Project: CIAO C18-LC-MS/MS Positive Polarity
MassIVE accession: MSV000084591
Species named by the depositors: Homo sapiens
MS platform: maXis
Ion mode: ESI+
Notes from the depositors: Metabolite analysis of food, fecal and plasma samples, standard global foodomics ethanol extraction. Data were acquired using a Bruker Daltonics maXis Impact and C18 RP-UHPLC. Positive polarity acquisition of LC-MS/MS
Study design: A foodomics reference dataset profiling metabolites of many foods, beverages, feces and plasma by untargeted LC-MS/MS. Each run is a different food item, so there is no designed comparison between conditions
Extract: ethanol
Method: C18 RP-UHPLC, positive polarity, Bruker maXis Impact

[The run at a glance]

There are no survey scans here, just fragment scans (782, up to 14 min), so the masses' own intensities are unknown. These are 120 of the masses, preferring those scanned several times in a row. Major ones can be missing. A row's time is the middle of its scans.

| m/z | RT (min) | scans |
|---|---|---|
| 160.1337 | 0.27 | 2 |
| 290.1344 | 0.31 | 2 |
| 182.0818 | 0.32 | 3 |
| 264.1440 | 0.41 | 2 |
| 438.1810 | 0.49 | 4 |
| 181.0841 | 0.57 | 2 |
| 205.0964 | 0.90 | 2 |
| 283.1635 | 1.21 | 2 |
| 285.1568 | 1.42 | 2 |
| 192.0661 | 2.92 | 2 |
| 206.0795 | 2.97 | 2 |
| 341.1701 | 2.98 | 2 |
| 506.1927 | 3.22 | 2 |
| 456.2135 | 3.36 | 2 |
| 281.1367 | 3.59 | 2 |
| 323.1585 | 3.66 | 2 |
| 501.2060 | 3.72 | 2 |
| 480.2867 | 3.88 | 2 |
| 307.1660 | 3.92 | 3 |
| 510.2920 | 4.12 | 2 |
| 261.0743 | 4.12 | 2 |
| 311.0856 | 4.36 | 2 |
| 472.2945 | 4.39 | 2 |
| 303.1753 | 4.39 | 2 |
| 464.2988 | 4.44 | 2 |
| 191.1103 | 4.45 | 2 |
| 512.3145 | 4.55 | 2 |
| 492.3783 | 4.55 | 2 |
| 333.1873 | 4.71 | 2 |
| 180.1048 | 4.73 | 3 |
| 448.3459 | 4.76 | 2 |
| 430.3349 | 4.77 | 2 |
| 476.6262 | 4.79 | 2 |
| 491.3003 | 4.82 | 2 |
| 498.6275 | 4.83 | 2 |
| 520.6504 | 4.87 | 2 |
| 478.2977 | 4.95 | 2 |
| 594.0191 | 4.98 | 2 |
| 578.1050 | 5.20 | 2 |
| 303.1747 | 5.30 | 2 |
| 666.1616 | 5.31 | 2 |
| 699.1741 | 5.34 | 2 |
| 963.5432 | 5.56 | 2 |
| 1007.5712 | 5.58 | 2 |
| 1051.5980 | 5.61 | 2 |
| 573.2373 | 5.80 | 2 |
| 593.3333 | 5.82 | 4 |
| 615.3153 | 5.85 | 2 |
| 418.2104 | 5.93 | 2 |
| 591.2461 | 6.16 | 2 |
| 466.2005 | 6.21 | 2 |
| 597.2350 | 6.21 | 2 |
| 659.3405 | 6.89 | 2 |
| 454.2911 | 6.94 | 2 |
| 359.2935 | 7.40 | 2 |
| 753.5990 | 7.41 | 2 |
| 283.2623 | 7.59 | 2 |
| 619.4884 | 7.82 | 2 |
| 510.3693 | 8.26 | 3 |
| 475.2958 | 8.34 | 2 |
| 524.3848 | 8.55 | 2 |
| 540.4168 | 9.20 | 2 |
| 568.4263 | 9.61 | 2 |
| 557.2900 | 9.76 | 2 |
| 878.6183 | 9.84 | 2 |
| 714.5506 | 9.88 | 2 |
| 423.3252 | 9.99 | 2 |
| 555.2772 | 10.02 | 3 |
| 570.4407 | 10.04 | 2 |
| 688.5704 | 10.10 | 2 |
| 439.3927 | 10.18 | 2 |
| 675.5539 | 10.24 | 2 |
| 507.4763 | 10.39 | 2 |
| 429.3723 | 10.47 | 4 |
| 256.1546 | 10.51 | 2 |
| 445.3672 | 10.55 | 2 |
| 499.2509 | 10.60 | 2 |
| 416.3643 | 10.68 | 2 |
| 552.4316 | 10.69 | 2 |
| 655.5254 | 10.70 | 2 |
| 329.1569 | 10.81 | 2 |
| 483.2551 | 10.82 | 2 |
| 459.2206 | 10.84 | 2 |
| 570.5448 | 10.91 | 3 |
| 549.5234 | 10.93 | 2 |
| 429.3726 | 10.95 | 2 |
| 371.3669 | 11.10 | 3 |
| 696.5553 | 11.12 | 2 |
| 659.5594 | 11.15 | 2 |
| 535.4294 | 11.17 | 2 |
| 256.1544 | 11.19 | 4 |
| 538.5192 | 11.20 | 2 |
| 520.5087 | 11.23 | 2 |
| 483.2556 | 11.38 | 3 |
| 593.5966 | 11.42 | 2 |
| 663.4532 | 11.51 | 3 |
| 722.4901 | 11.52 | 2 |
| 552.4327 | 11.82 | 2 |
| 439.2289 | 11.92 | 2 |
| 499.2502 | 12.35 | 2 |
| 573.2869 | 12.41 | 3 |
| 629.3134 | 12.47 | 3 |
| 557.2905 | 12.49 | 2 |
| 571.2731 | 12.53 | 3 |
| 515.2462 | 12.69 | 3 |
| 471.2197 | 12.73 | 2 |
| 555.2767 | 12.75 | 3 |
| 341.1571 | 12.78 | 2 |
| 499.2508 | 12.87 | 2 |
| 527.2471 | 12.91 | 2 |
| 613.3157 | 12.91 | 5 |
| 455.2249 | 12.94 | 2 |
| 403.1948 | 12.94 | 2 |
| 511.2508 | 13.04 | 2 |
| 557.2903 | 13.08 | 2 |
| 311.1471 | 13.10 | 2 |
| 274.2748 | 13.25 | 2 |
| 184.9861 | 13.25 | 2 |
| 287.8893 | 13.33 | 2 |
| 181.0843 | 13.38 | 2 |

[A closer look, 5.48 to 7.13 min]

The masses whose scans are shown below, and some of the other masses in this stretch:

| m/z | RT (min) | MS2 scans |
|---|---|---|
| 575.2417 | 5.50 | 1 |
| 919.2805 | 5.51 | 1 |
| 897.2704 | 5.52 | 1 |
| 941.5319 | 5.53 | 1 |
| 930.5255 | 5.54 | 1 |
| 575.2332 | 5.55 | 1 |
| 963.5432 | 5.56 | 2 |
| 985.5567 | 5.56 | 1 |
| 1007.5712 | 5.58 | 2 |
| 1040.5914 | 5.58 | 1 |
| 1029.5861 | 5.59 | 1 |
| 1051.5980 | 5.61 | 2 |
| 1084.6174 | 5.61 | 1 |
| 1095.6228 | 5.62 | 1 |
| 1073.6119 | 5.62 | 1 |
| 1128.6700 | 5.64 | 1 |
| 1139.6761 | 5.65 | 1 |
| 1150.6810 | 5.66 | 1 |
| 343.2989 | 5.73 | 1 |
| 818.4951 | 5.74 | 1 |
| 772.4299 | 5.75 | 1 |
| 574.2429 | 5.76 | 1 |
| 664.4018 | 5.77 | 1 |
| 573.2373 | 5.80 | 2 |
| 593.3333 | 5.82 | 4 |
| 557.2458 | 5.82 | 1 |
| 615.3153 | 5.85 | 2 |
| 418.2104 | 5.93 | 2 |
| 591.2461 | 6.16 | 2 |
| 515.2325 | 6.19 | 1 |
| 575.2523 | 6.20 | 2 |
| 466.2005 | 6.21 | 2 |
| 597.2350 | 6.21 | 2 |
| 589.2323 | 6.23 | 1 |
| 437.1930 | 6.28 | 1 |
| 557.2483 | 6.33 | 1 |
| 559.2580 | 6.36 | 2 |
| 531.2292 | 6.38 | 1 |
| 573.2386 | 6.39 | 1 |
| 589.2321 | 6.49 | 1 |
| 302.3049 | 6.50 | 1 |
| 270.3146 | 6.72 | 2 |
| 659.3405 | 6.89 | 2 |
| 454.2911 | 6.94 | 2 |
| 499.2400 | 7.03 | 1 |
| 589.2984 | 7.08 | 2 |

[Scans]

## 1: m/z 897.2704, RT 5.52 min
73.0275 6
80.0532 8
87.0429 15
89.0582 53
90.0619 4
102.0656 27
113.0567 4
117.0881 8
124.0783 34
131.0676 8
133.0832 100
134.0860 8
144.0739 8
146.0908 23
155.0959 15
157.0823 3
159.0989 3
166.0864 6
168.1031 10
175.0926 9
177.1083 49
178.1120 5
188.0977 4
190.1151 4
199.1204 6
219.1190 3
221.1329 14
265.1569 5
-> By mass alone: 146.0908 C5H12N3O2+, 89.0582 C4H9O2+, 87.0429 C4H7O2+, 73.0275 C3H5O2+.

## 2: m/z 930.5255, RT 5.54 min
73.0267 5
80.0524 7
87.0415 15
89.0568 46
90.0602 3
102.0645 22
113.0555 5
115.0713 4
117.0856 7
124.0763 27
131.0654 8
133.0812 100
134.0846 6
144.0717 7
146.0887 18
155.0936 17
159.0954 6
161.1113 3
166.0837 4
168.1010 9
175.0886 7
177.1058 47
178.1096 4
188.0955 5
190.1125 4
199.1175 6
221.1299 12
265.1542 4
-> By mass alone: 102.0645 C3H8N3O+, 73.0267 C3H5O2+.

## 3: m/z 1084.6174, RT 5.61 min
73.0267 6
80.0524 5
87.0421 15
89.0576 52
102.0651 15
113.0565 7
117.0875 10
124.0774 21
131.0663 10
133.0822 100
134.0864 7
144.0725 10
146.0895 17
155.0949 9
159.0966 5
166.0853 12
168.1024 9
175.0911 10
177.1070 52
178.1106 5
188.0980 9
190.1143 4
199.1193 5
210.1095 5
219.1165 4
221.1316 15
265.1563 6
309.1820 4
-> By mass alone: 124.0774 C7H10NO+, 73.0267 C3H5O2+.

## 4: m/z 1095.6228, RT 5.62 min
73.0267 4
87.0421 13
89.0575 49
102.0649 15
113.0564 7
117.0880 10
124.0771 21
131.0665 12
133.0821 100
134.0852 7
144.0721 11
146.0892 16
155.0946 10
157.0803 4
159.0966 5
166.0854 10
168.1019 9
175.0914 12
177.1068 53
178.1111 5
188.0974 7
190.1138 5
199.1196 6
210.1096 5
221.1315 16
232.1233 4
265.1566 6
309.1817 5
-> Tentative composition C48H96NaO25+. Another ion of the same compound would help confirm this. Much of the strong signal is not assigned to this ion.

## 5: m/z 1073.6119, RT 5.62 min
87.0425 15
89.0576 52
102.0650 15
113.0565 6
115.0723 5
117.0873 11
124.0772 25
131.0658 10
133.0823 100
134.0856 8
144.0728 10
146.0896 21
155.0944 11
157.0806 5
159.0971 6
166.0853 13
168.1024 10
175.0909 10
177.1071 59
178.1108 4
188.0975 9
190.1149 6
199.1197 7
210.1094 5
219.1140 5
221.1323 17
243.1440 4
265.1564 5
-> By mass alone: 124.0772 C7H10NO+, 87.0425 C4H7O2+.

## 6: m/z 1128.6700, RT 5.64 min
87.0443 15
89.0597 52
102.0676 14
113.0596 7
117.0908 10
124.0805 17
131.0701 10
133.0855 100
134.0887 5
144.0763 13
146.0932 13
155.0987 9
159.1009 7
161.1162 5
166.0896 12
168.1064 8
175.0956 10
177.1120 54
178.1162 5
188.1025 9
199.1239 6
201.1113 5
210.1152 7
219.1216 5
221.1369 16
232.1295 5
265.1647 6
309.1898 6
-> Tentative composition C49H103NNaO25+. Another ion of the same compound would help confirm this. (p = 0.72)

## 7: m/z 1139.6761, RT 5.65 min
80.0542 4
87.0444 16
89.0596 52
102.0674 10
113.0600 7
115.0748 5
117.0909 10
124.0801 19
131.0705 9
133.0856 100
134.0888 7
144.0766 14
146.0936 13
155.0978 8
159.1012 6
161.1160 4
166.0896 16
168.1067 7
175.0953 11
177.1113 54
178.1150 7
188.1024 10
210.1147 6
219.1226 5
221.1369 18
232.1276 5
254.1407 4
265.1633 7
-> By mass alone: 89.0596 C4H9O2+, 87.0444 C4H7O2+.

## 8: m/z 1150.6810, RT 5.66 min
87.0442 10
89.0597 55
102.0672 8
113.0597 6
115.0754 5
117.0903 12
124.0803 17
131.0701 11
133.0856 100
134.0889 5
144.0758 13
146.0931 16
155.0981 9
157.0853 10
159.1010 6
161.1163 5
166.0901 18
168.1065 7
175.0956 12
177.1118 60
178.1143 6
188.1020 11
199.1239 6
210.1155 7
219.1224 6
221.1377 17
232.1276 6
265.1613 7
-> By mass alone: 89.0597 C4H9O2+, 87.0442 C4H7O2+.

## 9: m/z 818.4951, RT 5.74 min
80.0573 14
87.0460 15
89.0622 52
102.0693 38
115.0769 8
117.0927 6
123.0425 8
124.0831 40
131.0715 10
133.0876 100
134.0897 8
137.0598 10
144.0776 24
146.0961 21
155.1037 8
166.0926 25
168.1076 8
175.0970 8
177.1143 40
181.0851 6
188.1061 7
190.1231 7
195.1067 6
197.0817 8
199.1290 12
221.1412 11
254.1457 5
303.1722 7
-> By mass alone: 117.0927 C6H13O2+, 115.0769 C6H11O2+.

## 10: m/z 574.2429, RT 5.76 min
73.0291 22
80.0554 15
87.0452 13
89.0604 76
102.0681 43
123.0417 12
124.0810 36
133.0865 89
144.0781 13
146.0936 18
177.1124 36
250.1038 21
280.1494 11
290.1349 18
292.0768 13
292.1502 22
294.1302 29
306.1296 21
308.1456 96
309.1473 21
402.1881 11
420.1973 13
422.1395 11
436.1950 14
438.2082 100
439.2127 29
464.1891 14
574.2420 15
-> By mass alone: 89.0604 C4H9O2+, 87.0452 C4H7O2+, 73.0291 C3H5O2+. Candidate ion formulas, none certain: C33H36NO8+, score 0.26.

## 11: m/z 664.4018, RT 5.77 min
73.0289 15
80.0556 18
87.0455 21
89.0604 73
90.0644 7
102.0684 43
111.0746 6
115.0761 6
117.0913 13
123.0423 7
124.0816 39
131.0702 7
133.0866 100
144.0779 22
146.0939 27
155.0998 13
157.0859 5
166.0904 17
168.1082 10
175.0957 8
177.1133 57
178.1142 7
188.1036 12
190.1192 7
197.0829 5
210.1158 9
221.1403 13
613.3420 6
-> By mass alone: 89.0604 C4H9O2+, 87.0455 C4H7O2+, 73.0289 C3H5O2+.

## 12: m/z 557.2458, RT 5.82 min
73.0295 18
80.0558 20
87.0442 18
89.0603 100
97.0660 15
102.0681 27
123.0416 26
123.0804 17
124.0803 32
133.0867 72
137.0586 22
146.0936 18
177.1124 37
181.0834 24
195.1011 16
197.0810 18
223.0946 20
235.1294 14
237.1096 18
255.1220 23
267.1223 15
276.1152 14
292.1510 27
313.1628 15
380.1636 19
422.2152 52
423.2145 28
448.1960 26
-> Likely formula C33H33FN2O5 ([M+H]+, ion C33H34FN2O5+). (p = 0.76). Likely class: Pyrroles. A better scan would help confirm this.
Ranked candidates for C33H33FN2O5 [M+H]+: O-Hydroxyatorvastatin lactone, CC(C)c1c(C(=O)Nc2ccccc2O)c(-c2ccccc2)c(-c2ccc(F)cc2)n1CCC1CC(O)CC(=O)O1 7%; P-Hydroxyatorvastatin lactone, CC(C)c1c(C(=O)Nc2ccc(O)cc2)c(-c2ccccc2)c(-c2ccc(F)cc2)n1CCC1CC(O)CC(=O)O1 6%; something else 87%

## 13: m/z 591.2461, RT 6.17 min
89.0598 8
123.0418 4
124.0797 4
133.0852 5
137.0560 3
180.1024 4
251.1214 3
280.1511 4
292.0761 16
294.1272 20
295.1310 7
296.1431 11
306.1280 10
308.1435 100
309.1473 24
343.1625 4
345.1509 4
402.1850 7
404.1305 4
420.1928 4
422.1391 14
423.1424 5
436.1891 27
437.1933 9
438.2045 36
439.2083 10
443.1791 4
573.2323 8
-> Tentative composition C33H36FN2O7+. Another ion of the same compound would help confirm this. (p = 0.53)

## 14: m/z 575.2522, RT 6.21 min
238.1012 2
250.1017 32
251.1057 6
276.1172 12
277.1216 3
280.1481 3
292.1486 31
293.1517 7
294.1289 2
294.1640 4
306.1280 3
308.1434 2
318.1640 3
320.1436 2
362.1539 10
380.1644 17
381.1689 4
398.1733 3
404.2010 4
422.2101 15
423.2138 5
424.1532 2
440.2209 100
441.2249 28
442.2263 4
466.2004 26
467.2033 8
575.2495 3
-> Assigned ions: 294.1640 C20H21FN+, 292.1486 C20H19FN+, 276.1172 C19H15FN+, 250.1017 C17H13FN+. Tentatively ortho-Hydroxyatorvastatin, CC(C)c1c(C(=O)Nc2ccccc2O)c(-c2ccccc2)c(-c2ccc(F)cc2)n1CCC(O)CC(O)CC(=O)O (C33H35FN2O6, [M+H]+). (p = 0.57).
Ranked candidates for C33H35FN2O6 [M+H]+: ortho-Hydroxyatorvastatin, CC(C)c1c(C(=O)Nc2ccccc2O)c(-c2ccccc2)c(-c2ccc(F)cc2)n1CCC(O)CC(O)CC(=O)O 57%; para-Hydroxyatorvastatin, CC(C)c1c(C(=O)Nc2ccc(O)cc2)c(-c2ccccc2)c(-c2ccc(F)cc2)n1CCC(O)CC(O)CC(=O)O 33%; CC(C)c1c(C(=O)Nc2cccc(O)c2)c(-c2ccccc2)c(-c2ccc(F)cc2)n1CCC(O)CC(O)CC(=O)O 6%; something else 4%

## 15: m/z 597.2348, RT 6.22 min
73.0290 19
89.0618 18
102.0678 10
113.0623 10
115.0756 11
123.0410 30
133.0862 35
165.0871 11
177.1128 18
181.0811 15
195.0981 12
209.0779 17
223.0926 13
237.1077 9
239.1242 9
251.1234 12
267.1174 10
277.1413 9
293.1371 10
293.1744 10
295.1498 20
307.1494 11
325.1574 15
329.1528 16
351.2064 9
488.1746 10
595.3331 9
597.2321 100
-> Comes out with scan 14, and the two masses fit one molecule, C33H35FN2O6, as [M+H]+ there and [M+Na]+ here. Going by this scan only: Likely para-Hydroxyatorvastatin, CC(C)c1c(C(=O)Nc2ccc(O)cc2)c(-c2ccccc2)c(-c2ccc(F)cc2)n1CCC(O)CC(O)CC(=O)O (C33H35FN2O6, [M+Na]+). (p = 0.74) Likely class: Pyrroles. Another ion of the same compound would help confirm this.

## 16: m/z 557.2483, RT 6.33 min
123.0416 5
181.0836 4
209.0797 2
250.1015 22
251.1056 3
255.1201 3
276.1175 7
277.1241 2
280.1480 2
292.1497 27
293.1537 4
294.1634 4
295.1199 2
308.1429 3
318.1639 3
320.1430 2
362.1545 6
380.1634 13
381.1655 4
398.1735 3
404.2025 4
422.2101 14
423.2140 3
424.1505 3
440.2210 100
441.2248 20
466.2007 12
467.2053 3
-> Fragments: 292.1497 C20H19FN+, 276.1175 C19H15FN+, 250.1015 C17H13FN+. Tentatively CC(C)c1c(C(=O)Nc2ccccc2)c(-c2ccc(F)cc2)c(-c2ccccc2)n1CCC(O)CC(=O)CC(=O)O or a related isomer (C33H33FN2O5, [M+H]+). (p = 0.52)

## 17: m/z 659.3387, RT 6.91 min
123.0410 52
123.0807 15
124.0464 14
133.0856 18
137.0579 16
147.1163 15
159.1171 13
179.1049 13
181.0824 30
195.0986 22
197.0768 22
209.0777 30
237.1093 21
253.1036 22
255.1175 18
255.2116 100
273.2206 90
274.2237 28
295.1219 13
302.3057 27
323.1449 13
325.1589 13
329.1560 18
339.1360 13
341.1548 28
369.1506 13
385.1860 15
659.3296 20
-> Likely formula C33H54O11S ([M+H]+, ion C33H55O11S+). A better scan would help confirm this. (p = 0.71)

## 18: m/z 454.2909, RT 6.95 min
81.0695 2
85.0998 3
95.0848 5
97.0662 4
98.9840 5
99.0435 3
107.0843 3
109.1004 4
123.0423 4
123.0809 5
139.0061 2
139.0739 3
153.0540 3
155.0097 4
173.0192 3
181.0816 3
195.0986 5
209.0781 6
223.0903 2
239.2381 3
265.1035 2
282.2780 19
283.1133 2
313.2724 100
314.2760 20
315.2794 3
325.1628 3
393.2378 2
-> Assigned ions: 313.2724 C19H37O3+, 282.2780 C18H36NO+. lysophosphatidylethanolamine; LPE 16:0; C21H44NO7P; [M+H]+. The spectrum gives chain length, not branching or attachment site.

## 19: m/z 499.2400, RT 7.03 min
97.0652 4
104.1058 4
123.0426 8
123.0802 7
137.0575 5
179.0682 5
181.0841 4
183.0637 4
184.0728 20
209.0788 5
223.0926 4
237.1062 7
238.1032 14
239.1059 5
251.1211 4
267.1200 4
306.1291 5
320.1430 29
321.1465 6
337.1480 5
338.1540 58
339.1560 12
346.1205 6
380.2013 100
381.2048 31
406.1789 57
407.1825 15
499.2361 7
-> Tentatively CC(C)c1c(C(=O)Nc2ccccc2)c(-c2ccccc2)c(-c2ccc(F)cc2)n1CCCCC(=O)O (C31H31FN2O3, [M+H]+). A better scan would help confirm this. (p = 0.65).
Ranked candidates for C31H31FN2O3 [M+H]+: CC(C)c1c(C(=O)Nc2ccccc2)c(-c2ccccc2)c(-c2ccc(F)cc2)n1CCCCC(=O)O 65%; something else 35%

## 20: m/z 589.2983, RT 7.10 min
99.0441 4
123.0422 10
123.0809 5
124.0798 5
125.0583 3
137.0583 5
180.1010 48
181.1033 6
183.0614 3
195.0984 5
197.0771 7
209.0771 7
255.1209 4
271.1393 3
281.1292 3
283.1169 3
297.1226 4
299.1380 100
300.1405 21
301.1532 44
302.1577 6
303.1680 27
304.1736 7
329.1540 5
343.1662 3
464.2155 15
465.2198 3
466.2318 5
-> Assigned ions: 464.2155 C26H30N3O5+, 197.0771 C5H13N2O6+, 180.1010 C10H14NO2+. Tentatively C=CC1=C(C)C(Cc2[nH]c(Cc3[nH]c(C=C4NC(=O)C(C)=C4CC)c(C)c3CCC(=O)O)c(CCC(=O)O)c2C)NC1=O or a related isomer (C33H40N4O6, [M+H]+). (p = 0.51) Likely class: Tetrapyrroles and derivatives.

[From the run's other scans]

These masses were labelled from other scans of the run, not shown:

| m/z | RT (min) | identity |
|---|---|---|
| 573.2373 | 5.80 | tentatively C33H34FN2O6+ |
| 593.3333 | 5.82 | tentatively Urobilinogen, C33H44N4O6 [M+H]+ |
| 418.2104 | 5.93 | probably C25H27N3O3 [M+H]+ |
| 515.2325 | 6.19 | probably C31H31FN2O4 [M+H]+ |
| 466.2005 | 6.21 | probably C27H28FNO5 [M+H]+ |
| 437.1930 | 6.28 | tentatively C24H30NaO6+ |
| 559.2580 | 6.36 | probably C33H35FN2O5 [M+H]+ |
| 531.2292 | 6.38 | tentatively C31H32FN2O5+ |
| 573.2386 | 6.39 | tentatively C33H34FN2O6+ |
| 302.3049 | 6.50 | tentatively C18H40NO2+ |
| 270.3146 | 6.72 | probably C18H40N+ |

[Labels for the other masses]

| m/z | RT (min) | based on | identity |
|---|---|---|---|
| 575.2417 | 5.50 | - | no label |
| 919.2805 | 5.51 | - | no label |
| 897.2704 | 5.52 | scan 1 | no label |
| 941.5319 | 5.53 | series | likely an ethoxylated polymer, one of a series 44.026 Da apart in neutral mass |
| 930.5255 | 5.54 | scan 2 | no label |
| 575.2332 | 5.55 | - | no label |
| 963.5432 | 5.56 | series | likely an ethoxylated polymer, one of a series 44.026 Da apart in neutral mass |
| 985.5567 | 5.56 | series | likely an ethoxylated polymer, one of a series 44.026 Da apart in neutral mass |
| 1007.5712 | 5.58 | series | likely an ethoxylated polymer, one of a series 44.026 Da apart in neutral mass |
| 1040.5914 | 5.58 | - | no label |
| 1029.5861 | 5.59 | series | likely an ethoxylated polymer, one of a series 44.026 Da apart in neutral mass |
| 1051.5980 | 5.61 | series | likely an ethoxylated polymer, one of a series 44.026 Da apart in neutral mass |
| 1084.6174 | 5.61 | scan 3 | no label |
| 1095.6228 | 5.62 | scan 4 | tentatively C48H96NaO25+ (the spectrum may be mixed), in a PEG-type series, so probably a contaminant |
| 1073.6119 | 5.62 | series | likely an ethoxylated polymer, one of a series 44.026 Da apart in neutral mass |
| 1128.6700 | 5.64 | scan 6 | tentatively C49H103NNaO25+ |
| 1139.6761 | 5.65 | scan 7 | no label |
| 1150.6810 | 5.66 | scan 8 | no label |
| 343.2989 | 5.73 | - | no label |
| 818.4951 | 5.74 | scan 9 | no label |
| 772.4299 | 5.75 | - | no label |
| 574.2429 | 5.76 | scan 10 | no label |
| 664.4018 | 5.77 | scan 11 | no label |
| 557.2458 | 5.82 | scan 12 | probably C33H33FN2O5 [M+H]+ |
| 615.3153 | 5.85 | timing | probably [M+Na]+ of the molecule that gives 593.3333 (tentatively Urobilinogen) |
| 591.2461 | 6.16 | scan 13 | tentatively C33H36FN2O7+ |
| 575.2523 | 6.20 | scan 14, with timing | tentatively ortho-Hydroxyatorvastatin, C33H35FN2O6 [M+H]+, though it may just be [M+H]+ of the molecule that gives 597.2350 (likely para-Hydroxyatorvastatin) |
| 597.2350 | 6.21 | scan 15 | likely para-Hydroxyatorvastatin, C33H35FN2O6 [M+Na]+ |
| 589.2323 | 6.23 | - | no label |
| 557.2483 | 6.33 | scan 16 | tentatively CC(C)c1c(C(=O)Nc2ccccc2)c(-c2ccc(F)cc2)c(-c2ccccc2)n1CCC(O)CC(=O)CC(=O)O or an isomer, C33H33FN2O5 [M+H]+ |
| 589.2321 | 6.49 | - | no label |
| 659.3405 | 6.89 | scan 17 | probably C33H54O11S [M+H]+ |
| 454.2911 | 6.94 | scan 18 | LPE 16:0, C21H44NO7P [M+H]+ |
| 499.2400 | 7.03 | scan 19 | tentatively CC(C)c1c(C(=O)Nc2ccccc2)c(-c2ccccc2)c(-c2ccc(F)cc2)n1CCCCC(=O)O, C31H31FN2O3 [M+H]+ |
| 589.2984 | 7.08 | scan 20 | tentatively C=CC1=C(C)C(Cc2[nH]c(Cc3[nH]c(C=C4NC(=O)C(C)=C4CC)c(C)c3CCC(=O)O)c(CCC(=O)O)c2C)NC1=O or an isomer, C33H40N4O6 [M+H]+ |

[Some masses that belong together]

- At 5.82 min, 2 masses probably come from one molecule, tentatively Urobilinogen (C33H44N4O6): 593.3333 [M+H]+ and 615.3153 [M+Na]+.